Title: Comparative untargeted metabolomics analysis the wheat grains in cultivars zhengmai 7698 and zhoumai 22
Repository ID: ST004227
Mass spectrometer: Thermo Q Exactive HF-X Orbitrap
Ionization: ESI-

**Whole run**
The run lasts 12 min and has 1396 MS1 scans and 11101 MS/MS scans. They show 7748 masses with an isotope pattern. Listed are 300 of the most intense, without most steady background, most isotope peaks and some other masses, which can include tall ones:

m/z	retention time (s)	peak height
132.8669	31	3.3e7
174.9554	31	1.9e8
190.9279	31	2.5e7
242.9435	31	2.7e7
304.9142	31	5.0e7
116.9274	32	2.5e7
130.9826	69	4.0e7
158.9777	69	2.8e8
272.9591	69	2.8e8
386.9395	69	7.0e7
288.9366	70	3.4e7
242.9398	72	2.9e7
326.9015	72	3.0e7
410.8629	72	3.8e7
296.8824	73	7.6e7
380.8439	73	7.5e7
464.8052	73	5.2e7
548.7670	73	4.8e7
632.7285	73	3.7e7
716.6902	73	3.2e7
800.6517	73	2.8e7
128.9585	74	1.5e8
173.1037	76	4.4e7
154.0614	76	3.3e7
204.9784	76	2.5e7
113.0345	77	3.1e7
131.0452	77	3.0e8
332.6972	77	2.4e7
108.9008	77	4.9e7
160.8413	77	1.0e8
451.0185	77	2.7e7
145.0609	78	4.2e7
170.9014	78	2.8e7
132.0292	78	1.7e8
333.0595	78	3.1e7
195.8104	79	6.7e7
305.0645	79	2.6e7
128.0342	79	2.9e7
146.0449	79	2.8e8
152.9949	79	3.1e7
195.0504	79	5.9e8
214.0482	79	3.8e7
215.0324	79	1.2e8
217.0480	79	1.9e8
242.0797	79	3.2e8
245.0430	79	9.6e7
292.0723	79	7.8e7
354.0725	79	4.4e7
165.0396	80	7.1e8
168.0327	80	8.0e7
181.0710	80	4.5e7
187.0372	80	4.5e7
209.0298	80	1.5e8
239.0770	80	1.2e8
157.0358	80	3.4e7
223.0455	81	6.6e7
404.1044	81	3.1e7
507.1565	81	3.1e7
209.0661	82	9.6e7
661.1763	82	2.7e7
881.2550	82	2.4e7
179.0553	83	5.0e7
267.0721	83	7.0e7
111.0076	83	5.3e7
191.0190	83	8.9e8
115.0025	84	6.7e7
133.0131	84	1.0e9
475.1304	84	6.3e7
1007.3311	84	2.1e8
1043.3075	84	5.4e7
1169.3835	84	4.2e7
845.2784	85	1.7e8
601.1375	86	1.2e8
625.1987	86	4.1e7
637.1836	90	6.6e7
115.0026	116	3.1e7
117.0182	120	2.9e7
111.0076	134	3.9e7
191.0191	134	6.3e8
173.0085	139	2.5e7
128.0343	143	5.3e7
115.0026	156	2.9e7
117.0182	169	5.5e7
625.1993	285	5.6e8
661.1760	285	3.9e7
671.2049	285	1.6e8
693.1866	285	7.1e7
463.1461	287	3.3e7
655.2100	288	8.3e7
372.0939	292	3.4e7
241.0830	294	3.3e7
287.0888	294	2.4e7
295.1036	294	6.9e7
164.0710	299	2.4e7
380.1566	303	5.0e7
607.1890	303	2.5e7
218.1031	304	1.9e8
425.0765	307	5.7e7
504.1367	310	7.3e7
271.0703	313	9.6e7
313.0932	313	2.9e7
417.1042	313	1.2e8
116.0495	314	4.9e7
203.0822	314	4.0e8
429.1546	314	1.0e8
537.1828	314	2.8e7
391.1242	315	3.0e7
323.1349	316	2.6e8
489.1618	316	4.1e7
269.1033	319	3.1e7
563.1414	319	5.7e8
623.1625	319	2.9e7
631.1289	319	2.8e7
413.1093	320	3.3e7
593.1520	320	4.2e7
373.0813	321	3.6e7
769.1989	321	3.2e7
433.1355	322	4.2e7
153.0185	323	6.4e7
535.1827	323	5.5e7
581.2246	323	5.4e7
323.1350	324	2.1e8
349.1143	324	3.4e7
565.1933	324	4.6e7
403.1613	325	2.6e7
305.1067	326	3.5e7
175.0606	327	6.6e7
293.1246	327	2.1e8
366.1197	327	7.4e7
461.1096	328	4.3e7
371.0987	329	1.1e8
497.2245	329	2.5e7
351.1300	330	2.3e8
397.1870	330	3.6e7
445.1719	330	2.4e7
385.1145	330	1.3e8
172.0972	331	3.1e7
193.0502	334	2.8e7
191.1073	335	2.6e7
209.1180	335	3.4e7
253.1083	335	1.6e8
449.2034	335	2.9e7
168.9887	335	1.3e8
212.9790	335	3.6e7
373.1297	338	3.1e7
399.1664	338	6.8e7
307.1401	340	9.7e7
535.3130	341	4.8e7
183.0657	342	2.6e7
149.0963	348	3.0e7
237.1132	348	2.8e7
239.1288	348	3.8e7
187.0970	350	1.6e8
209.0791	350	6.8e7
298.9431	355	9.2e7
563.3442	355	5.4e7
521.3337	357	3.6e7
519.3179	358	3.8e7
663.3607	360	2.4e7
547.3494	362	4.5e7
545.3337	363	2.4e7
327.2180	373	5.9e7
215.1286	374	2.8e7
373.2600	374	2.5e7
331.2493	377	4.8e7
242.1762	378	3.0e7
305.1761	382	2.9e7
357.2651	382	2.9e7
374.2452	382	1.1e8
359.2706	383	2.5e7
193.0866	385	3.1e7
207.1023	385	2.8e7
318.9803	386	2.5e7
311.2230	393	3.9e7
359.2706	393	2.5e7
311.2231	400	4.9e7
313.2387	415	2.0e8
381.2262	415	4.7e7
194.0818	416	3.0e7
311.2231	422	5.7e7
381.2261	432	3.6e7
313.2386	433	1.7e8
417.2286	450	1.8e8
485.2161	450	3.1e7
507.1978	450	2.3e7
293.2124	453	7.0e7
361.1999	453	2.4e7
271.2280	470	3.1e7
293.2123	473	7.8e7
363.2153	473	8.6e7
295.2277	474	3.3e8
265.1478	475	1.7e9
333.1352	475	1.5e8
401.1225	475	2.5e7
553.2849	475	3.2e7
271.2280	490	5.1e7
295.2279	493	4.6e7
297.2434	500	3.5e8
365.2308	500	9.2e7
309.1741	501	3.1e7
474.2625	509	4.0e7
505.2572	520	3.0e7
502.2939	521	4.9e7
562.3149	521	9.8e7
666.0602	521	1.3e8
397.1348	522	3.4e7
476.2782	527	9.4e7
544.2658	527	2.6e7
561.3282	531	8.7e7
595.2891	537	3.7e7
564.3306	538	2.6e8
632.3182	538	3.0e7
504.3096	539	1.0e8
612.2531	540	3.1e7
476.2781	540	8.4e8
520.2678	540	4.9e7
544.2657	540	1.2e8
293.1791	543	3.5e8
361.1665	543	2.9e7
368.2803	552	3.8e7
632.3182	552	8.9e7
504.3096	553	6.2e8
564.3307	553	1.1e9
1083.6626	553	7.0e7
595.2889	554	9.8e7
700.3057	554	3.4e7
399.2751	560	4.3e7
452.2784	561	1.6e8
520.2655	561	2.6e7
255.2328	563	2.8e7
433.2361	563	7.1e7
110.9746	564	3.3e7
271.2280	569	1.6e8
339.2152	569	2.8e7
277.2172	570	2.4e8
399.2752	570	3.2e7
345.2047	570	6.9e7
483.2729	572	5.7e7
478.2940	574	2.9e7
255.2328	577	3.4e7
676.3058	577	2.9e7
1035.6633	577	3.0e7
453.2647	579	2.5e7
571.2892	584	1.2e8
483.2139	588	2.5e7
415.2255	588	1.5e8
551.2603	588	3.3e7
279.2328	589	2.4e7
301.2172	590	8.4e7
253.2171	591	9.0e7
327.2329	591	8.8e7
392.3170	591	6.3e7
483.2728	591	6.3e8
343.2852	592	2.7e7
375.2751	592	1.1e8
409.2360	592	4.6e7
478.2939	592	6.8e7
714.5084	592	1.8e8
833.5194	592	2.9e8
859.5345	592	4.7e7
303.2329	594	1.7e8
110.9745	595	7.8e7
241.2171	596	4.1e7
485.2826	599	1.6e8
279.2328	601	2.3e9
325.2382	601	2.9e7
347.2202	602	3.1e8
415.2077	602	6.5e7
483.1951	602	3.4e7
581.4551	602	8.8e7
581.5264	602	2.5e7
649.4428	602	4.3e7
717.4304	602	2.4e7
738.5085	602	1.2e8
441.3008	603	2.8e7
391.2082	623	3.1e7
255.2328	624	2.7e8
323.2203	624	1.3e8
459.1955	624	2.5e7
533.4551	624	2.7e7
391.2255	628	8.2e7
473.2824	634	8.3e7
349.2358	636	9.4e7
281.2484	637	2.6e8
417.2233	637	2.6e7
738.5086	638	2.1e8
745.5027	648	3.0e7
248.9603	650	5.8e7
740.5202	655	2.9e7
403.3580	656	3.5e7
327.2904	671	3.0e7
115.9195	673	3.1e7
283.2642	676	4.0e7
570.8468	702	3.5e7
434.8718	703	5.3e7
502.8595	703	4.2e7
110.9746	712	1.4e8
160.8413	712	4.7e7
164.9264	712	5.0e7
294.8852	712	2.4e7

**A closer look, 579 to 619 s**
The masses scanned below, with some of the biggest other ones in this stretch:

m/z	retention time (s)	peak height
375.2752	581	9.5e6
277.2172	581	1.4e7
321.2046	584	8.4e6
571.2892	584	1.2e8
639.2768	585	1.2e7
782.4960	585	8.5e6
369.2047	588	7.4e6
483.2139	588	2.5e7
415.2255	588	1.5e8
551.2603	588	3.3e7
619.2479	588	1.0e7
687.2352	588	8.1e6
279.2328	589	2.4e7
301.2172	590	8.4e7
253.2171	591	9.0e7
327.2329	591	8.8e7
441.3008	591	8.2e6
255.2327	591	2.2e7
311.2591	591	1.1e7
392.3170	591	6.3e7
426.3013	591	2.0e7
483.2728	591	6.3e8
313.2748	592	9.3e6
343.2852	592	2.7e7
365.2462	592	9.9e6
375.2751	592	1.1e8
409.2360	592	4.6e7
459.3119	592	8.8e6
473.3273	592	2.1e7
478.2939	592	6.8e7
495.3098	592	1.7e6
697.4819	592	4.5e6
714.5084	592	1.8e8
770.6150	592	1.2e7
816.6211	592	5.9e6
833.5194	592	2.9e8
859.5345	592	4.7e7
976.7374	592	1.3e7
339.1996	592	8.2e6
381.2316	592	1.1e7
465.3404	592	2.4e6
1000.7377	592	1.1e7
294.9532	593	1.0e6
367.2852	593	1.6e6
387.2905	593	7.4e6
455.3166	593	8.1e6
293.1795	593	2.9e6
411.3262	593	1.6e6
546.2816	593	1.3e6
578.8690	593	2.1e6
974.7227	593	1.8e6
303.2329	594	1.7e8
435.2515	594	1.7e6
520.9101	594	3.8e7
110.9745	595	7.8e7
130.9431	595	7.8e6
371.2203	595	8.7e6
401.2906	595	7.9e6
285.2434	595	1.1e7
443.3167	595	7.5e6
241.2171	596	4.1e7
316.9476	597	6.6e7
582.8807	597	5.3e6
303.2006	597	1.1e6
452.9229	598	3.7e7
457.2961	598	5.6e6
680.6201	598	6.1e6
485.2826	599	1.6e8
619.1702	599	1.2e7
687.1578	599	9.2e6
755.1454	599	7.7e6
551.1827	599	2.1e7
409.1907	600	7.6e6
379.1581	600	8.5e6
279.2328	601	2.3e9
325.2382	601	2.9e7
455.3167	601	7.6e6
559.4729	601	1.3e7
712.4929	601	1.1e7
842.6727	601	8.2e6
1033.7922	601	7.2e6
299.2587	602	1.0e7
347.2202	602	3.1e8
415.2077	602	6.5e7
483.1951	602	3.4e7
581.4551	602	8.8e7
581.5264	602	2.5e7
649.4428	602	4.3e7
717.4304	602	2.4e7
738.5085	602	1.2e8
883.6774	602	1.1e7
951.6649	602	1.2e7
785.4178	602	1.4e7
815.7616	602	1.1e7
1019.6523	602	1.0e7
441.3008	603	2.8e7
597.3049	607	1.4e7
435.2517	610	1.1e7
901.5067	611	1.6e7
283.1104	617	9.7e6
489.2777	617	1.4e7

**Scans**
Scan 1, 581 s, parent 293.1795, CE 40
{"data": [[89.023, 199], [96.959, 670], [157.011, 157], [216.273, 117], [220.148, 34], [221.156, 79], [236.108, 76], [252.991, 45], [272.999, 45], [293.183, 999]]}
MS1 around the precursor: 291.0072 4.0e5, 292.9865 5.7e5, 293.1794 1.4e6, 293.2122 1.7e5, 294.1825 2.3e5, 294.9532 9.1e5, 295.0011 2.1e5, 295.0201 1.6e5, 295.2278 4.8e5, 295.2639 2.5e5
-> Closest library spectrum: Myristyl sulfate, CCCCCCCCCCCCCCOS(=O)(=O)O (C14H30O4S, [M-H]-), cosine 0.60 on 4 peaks; too weak to name it. Tentative formulas, best first: C14H29O4S-, score 0.65. If right, neutral C14H30O4S, [M-H]-. Assuming C14H29O4S-: fragment formulas: 221.156 C11H25O2S-, 96.959 HO4S-, 89.023 C3H5O3-.

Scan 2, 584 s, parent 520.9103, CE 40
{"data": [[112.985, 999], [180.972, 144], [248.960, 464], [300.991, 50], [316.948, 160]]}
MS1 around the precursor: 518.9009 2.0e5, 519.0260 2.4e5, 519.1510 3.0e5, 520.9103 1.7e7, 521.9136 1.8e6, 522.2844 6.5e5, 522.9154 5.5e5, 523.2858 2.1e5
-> Reads as inorganic or metal-containing ion. Confidence 0.80.

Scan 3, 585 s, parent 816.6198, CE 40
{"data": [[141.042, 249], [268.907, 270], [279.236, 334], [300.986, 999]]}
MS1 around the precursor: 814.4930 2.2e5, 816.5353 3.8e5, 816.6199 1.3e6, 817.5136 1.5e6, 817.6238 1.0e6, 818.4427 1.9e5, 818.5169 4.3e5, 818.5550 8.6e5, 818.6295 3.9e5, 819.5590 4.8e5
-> Tentative composition C45H86NO11-. This ion alone may not settle the call.

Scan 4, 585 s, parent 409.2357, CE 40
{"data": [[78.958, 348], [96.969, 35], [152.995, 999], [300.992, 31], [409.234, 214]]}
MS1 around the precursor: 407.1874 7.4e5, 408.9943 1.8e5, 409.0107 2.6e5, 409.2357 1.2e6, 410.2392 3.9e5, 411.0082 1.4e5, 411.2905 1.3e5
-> Likely the lipid LPA 16:0 (C19H39O7P, [M-H]-). Confidence 0.84.
Peak formulas, by exact mass:
m/z 409.234 precursor
m/z 152.995 C3H6O5P-
m/z 78.958 O3P-

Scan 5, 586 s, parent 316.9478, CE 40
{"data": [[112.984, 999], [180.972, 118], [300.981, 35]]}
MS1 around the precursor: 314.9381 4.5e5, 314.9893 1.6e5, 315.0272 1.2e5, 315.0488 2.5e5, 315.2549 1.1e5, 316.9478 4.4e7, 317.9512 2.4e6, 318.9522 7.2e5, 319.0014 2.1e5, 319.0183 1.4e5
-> Reads as salt cluster ion (C5HO6F6Na2-). Confidence 0.95.

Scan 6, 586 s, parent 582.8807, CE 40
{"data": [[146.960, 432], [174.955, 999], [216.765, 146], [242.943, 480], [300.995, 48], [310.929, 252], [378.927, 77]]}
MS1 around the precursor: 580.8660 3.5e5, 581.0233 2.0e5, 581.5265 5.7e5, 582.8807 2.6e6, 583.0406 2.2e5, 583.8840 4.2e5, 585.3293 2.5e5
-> Reads as inorganic or metal-containing ion. Confidence 0.80.

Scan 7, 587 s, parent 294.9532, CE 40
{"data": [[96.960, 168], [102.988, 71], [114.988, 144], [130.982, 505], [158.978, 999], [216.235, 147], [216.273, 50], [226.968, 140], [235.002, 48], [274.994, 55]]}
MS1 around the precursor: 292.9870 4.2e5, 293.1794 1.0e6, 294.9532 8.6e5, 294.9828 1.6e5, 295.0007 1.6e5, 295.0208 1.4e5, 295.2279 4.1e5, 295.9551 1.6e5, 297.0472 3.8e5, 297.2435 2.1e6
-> Reads as inorganic or metal-containing ion. Confidence 0.80. The spectrum may be mixed.

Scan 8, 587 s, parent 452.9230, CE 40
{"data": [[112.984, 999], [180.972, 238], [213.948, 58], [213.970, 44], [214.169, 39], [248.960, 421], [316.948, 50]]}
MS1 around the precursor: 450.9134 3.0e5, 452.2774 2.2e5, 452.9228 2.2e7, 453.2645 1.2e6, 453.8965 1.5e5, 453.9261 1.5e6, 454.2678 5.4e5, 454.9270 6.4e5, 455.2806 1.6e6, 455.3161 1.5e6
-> Reads as inorganic or metal-containing ion. Confidence 0.80.

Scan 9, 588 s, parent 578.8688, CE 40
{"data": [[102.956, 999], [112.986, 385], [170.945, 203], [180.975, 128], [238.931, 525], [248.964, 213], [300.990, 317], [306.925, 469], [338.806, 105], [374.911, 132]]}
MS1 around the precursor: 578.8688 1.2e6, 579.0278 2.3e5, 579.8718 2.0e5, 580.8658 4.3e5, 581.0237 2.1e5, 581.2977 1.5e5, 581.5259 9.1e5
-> Reads as inorganic or metal-containing ion. Confidence 0.80.

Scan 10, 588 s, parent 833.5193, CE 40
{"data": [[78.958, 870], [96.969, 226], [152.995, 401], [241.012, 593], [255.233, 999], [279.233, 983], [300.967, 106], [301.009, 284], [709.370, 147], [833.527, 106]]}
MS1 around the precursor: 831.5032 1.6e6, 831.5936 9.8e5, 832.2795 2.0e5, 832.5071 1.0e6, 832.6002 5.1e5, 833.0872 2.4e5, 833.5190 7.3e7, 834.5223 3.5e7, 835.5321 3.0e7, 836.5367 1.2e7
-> Composition C43H78O13P-; not identified further.

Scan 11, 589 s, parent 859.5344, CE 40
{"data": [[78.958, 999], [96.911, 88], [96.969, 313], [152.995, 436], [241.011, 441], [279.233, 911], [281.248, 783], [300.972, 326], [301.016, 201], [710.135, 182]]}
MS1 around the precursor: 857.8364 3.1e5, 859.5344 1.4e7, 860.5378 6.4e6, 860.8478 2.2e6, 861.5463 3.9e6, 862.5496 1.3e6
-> Level 3: PI 18:1_18:2 | C45H81O13P | [M-H]-.
Peak formulas, by exact mass:
m/z 241.011 C6H10O8P-
m/z 152.995 C3H6O5P-
m/z 96.969 H2O4P-
m/z 78.958 O3P-

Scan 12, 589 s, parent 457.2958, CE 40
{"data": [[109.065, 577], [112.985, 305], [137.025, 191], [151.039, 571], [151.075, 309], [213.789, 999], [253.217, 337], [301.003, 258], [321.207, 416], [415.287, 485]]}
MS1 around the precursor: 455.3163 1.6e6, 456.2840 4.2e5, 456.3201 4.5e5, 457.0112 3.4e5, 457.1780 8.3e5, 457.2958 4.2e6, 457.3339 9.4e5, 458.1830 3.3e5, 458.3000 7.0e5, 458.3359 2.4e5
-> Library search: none. No formula scored well.

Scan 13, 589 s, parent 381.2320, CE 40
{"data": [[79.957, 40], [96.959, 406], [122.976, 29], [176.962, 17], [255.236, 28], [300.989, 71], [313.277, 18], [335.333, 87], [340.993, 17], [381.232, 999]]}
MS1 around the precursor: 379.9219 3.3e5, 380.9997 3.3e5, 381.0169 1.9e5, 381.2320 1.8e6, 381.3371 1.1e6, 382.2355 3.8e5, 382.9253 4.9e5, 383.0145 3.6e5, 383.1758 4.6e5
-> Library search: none. Tentative formulas, best first: C18H37O6S-, score 0.08.

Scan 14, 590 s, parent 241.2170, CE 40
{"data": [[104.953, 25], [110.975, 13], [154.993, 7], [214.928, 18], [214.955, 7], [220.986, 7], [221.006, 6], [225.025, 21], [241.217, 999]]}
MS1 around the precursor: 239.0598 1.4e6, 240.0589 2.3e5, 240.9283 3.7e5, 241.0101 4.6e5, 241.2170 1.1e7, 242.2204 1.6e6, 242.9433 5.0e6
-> Tentative composition C15H29O2-. This scan alone may not settle the call.

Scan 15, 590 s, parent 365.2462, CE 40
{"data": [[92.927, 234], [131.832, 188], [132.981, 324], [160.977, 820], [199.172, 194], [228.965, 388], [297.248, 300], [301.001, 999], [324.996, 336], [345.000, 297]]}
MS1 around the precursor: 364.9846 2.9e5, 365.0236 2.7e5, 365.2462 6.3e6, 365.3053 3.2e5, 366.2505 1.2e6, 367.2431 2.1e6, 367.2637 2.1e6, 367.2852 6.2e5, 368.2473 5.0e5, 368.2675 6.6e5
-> Tentative composition C19H38ClO4-. This ion alone may not settle the call. Some main peaks are unassigned, so the spectrum may be mixed.

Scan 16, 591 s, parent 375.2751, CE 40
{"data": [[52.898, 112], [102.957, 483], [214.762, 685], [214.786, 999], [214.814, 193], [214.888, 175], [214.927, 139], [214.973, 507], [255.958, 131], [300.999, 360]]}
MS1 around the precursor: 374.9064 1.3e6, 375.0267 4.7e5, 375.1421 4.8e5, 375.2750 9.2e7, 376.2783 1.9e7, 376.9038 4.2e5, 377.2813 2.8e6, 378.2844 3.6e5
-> Tentative composition C20H39O6-. Some main peaks are unassigned, so the spectrum may be mixed.

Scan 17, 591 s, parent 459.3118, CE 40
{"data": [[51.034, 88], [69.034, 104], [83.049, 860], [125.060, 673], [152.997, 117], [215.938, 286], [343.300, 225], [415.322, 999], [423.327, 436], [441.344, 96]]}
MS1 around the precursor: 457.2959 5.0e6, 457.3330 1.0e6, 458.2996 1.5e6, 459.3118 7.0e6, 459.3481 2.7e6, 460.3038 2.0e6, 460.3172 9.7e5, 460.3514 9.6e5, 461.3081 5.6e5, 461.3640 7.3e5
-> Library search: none. No formula scored well.

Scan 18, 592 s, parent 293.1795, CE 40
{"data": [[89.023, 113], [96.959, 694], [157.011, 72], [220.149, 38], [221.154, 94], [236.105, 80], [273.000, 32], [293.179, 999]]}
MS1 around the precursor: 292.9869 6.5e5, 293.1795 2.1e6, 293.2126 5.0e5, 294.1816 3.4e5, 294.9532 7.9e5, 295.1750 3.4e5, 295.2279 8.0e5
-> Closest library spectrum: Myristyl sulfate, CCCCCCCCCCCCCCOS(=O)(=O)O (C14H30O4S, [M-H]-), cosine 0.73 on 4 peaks; too weak to name it. Tentative formulas, best first: C14H29O4S-, score 0.83. If right, neutral C14H30O4S, [M-H]-. Assuming C14H29O4S-: assigned ions: 96.959 HO4S-, 89.023 C3H5O3-.

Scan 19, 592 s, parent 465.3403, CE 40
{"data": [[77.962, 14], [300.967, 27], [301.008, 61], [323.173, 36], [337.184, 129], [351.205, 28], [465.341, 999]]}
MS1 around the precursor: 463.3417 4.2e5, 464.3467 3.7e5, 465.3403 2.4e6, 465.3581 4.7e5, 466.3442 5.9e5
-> Tentative composition C28H47O5-. What was isolated is the M+2 isotope of that ion.

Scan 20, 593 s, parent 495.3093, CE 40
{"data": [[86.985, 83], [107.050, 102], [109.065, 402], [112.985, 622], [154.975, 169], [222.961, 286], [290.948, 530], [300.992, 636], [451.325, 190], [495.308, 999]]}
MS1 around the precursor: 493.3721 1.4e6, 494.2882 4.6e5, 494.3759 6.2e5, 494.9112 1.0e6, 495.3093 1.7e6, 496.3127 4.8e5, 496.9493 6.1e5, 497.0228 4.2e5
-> Tentative composition C29H44NaO5-. This ion alone may not settle the call.

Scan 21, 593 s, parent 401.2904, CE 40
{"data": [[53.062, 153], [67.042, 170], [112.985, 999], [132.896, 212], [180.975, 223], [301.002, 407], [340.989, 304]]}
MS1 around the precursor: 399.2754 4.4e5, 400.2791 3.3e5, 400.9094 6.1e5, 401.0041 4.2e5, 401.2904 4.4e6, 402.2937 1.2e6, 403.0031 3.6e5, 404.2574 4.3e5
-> Tentative composition C22H41O6-. This scan alone may not settle the call. Some main peaks are unassigned, so the spectrum may be mixed.

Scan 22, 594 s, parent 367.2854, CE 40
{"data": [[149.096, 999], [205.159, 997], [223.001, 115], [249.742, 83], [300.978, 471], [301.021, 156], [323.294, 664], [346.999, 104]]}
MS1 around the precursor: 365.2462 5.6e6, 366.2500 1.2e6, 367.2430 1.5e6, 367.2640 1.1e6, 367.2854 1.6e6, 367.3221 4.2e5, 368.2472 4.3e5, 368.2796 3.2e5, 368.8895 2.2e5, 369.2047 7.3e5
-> Tentative composition C22H39O4-. Confidence 0.63. The spectrum may be mixed.
Peak formulas, by exact mass:
m/z 323.294 C21H39O2-
m/z 205.159 C14H21O-
m/z 149.096 C10H13O-

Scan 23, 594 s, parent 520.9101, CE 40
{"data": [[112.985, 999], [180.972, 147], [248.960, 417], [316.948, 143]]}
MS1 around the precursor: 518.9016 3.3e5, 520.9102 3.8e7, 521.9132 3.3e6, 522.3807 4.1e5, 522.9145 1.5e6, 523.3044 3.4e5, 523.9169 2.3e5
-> Reads as inorganic or metal-containing ion. Confidence 0.80.

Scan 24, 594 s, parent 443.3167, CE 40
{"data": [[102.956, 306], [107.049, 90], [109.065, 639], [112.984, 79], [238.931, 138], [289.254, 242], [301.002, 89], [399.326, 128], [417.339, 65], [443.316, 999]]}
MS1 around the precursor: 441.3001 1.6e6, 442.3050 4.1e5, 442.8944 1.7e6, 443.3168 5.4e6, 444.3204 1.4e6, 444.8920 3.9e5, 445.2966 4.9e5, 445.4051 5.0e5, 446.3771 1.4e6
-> Likely formula C28H44O4 ([M-H]-, ion C28H43O4-).

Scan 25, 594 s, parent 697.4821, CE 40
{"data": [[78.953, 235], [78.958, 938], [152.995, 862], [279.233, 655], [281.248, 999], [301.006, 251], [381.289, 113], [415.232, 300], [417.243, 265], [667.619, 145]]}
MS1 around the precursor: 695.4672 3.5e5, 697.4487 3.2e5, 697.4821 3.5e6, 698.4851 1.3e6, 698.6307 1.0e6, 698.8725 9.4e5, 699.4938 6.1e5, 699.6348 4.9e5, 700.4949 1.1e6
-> PA 18:1_18:2, C39H71O8P, [M-H]-; phosphatidic acid by its class-specific fragments.
Peak formulas, by exact mass:
m/z 152.995 C3H6O5P-
m/z 78.958 O3P-

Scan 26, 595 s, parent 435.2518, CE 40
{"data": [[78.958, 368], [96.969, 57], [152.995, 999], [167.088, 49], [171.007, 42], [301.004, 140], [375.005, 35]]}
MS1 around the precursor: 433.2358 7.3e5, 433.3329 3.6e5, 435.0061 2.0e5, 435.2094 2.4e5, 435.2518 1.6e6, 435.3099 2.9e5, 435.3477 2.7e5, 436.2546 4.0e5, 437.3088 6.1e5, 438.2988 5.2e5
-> Likely formula C21H41O7P ([M-H]-, ion C21H40O7P-). Confidence 0.99. Class: Glycerophospholipids.
Peak formulas, by exact mass:
m/z 152.995 C3H6O5P-
m/z 96.969 H2O4P-
m/z 78.958 O3P-

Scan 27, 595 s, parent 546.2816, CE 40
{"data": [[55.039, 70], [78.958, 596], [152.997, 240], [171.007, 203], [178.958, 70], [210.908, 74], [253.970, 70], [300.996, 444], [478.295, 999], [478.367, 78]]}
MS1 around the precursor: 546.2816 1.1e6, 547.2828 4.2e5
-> Tentative composition C24H46NNaO9P-. This ion alone may not settle the call.

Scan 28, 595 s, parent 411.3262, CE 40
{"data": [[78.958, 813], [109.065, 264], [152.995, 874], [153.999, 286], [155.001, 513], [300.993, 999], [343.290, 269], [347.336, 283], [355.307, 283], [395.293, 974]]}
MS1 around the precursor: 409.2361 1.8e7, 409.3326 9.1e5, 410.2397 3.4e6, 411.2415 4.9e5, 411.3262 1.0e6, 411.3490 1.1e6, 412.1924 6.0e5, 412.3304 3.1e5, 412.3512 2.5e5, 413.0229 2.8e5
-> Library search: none. No formula scored well. The spectrum may be mixed.

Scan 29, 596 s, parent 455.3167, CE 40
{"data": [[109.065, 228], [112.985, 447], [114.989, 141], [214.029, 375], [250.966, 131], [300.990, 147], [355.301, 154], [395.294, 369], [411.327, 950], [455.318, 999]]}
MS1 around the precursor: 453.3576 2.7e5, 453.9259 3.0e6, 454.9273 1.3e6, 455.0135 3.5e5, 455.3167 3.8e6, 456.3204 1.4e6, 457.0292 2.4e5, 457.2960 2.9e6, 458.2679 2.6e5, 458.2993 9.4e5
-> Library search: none. No formula scored well. Neutral losses: C2H4O2 to 395.294.

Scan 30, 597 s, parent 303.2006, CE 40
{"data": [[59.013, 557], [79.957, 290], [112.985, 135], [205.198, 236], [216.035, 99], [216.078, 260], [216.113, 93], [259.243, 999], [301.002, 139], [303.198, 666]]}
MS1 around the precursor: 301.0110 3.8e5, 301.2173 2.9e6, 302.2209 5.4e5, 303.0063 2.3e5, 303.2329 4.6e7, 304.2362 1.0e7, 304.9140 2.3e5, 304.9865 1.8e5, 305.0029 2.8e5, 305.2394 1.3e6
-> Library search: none. No formula scored well. The spectrum may be mixed.

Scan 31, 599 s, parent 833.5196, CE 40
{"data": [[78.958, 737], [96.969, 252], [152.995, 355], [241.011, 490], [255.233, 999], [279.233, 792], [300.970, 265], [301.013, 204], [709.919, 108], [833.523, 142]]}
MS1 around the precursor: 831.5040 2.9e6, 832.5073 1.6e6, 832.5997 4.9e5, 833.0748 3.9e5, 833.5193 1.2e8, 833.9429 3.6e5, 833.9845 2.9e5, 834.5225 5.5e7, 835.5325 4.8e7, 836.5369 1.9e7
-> phosphatidylinositol; PI 16:0_18:2; C43H79O13P; [M-H]-.
Peak formulas, by exact mass:
m/z 152.995 C3H6O5P-
m/z 96.969 H2O4P-
m/z 78.958 O3P-

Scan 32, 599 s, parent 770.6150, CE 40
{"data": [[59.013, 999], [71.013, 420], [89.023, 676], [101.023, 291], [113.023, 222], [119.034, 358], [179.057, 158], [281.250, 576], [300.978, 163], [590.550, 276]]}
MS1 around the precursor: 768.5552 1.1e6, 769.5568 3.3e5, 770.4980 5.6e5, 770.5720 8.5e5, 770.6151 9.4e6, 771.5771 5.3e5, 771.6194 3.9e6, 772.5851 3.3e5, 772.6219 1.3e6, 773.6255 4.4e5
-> Likely the lipid HexCer 38:1;O3 (C44H85NO9, [M-H]-). Confidence 0.87.
Peak formulas, by exact mass:
m/z 590.550 C38H72NO3-
m/z 179.057 C9H9NO3-•
m/z 119.034 C4H7O4-
m/z 113.023 C5H5O3-
m/z 101.023 C4H5O3-
m/z 89.023 C3H5O3-
m/z 71.013 C3H3O2-
m/z 59.013 C2H3O2-

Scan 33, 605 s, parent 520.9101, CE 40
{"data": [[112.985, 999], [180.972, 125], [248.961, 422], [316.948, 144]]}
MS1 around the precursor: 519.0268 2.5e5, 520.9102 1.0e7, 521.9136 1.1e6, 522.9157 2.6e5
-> Reads as inorganic or metal-containing ion. Confidence 0.80.

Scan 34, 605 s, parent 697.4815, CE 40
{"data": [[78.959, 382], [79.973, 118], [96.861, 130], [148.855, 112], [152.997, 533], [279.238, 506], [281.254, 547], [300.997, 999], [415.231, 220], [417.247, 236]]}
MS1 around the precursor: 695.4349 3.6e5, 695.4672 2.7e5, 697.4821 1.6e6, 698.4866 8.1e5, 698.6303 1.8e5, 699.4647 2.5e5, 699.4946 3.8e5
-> Composition C39H70O8P-; not identified further.

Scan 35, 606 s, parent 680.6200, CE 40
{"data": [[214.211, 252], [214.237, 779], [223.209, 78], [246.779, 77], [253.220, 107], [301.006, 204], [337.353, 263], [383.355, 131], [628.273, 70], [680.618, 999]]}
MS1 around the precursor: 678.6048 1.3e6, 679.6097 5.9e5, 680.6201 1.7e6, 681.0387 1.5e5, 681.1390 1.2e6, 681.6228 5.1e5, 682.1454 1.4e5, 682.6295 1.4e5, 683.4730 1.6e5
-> Composition C42H82NO5-; not identified further. This scan alone may not settle the call. Some main peaks are unassigned, so the spectrum may be mixed.

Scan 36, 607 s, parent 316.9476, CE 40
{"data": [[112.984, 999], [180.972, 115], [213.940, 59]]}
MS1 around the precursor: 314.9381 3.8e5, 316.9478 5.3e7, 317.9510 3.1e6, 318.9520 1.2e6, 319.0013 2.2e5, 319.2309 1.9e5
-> Reads as salt cluster ion (C5HO6F6Na2-). Confidence 0.95.

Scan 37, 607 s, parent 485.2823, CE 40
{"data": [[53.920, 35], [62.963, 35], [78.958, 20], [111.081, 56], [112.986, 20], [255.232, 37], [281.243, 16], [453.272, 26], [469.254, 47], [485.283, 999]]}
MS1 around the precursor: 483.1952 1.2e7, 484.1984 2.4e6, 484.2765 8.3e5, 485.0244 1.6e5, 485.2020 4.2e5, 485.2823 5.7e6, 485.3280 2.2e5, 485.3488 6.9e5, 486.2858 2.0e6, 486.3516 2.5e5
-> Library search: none. No formula scored well.

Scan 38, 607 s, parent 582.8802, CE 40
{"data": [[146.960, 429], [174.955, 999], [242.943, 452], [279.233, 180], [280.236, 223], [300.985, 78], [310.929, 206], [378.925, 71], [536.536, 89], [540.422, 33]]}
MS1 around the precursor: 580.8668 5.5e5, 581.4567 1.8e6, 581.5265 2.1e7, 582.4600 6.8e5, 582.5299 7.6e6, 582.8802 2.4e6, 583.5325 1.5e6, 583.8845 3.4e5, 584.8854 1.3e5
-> Reads as inorganic or metal-containing ion. Confidence 0.80. The spectrum may be mixed.

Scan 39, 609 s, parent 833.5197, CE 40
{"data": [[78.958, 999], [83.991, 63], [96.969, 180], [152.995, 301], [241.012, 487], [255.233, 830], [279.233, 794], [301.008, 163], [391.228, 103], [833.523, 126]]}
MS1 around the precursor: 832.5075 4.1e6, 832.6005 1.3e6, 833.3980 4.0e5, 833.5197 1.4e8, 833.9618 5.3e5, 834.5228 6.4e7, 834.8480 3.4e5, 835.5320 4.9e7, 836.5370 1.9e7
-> [M-H]- of PI 16:0_18:2, C43H79O13P (rule-based lipid annotation). Chain lengths come from the fragments; sn-positions and double-bond positions are open.
Peak formulas, by exact mass:
m/z 152.995 C3H6O5P-
m/z 96.969 H2O4P-
m/z 78.958 O3P-

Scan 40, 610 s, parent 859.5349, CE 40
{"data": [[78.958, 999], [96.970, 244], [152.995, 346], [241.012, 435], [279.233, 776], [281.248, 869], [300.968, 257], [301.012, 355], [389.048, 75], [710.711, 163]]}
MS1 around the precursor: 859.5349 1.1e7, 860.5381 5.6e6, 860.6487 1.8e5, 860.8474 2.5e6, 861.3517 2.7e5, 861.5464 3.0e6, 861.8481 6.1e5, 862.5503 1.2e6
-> Likely formula C45H81O13P ([M-H]-, ion C45H80O13P-). Confidence 0.92. Class: Glycerophospholipids.
Peak formulas, by exact mass:
m/z 152.995 C3H6O5P-
m/z 96.970 H2O4P-
m/z 78.958 O3P-

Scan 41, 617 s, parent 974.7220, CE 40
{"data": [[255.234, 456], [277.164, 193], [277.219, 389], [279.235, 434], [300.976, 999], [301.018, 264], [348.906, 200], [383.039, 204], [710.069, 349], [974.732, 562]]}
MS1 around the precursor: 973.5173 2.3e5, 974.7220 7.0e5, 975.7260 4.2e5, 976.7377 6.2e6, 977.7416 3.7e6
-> Tentative composition C57H101NO9P-.

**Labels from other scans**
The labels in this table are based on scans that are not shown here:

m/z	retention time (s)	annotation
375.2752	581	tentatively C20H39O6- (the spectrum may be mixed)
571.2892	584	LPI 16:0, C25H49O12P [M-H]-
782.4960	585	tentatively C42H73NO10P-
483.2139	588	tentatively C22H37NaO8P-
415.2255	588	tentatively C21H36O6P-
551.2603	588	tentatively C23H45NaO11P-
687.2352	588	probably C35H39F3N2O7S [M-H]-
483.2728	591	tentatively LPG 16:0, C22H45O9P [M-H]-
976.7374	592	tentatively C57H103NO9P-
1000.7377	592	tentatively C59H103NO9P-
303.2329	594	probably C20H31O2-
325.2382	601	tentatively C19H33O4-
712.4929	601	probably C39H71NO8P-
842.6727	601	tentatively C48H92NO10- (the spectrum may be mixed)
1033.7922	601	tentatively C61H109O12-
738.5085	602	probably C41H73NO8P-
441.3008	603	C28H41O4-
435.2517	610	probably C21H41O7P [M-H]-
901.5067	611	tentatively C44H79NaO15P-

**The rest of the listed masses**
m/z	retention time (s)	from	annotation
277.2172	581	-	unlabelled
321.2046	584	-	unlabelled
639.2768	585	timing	probably [M-H+HCOONa]- of the molecule that gives 571.2892 (LPI 16:0)
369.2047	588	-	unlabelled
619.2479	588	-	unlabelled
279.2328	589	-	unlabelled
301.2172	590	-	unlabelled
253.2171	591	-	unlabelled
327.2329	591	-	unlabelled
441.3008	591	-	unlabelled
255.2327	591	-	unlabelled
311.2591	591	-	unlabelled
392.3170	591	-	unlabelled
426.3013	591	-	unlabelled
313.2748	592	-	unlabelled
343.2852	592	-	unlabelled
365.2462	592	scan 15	tentatively C19H38ClO4- (the spectrum may be mixed)
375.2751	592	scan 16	tentatively C20H39O6- (the spectrum may be mixed)
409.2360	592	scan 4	likely LPA 16:0, C19H39O7P [M-H]-
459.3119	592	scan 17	unlabelled
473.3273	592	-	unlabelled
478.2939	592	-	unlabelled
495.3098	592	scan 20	tentatively C29H44NaO5-
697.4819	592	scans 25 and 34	PA 18:1_18:2, C39H71O8P [M-H]-
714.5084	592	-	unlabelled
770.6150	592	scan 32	likely HexCer 38:1;O3, C44H85NO9 [M-H]-
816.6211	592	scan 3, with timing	probably [M+HCOO]- of the molecule that gives 770.6150 (likely HexCer 38:1;O3)
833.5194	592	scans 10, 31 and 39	PI 16:0_18:2, C43H79O13P [M-H]-
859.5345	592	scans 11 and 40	PI 18:1_18:2, C45H81O13P [M-H]-
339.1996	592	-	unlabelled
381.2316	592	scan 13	unlabelled
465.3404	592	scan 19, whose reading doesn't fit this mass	unlabelled
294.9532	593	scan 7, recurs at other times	probably an inorganic or metal-containing ion (perhaps background, or a peak's tail)
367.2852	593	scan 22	tentatively C22H39O4- (the spectrum may be mixed)
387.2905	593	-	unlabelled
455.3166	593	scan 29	unlabelled
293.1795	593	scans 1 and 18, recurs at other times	unlabelled (perhaps background, or a peak's tail)
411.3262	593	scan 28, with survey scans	probably an isotope peak of 409.3324
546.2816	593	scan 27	tentatively C24H46NNaO9P-
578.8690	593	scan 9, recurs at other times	probably an inorganic or metal-containing ion (perhaps background, or a peak's tail)
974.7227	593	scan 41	tentatively C57H101NO9P-
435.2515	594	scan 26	probably C21H41O7P [M-H]-
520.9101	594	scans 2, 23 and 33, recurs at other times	probably an inorganic or metal-containing ion (perhaps background, or a peak's tail)
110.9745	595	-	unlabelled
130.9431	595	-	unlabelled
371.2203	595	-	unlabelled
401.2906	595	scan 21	tentatively C22H41O6- (the spectrum may be mixed)
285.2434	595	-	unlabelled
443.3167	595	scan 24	probably C28H44O4 [M-H]-
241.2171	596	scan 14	tentatively C15H29O2-
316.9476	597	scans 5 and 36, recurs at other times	probably a salt cluster ion (perhaps background, or a peak's tail)
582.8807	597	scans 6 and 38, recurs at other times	probably an inorganic or metal-containing ion (perhaps background, or a peak's tail)
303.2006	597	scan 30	unlabelled
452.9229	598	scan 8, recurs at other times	probably an inorganic or metal-containing ion (perhaps background, or a peak's tail)
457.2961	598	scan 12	unlabelled
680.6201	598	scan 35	probably C42H82NO5- (the spectrum may be mixed)
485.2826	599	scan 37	unlabelled
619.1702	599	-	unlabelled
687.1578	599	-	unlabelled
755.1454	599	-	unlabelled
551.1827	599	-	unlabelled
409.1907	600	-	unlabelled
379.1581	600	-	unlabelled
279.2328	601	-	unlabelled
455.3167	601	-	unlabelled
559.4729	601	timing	probably [2M-H]- of the molecule that gives 325.2382 (tentatively C18H32O2)
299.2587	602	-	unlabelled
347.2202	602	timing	probably [M-H+HCOONa]- of the molecule that gives 325.2382 (tentatively C18H32O2)
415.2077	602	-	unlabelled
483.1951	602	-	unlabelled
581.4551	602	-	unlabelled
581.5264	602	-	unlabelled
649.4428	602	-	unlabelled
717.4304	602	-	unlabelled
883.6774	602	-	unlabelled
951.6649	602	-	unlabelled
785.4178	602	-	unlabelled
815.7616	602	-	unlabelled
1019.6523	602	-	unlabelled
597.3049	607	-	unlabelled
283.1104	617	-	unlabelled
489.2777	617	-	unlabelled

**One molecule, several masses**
- At 584 s, 2 masses probably come from one molecule, LPI 16:0 (C25H49O12P): 571.2892 [M-H]- and 639.2768 [M-H+HCOONa]-.
- At 592 s, 2 masses probably come from one molecule, likely HexCer 38:1;O3 (C44H85NO9): 770.6150 [M-H]- and 816.6211 [M+HCOO]-.
- At 601 s, 3 masses probably come from one molecule, C18H32O2: 325.2382 [M+HCOO]-, 347.2202 [M-H+HCOONa]- and 559.4729 [2M-H]-.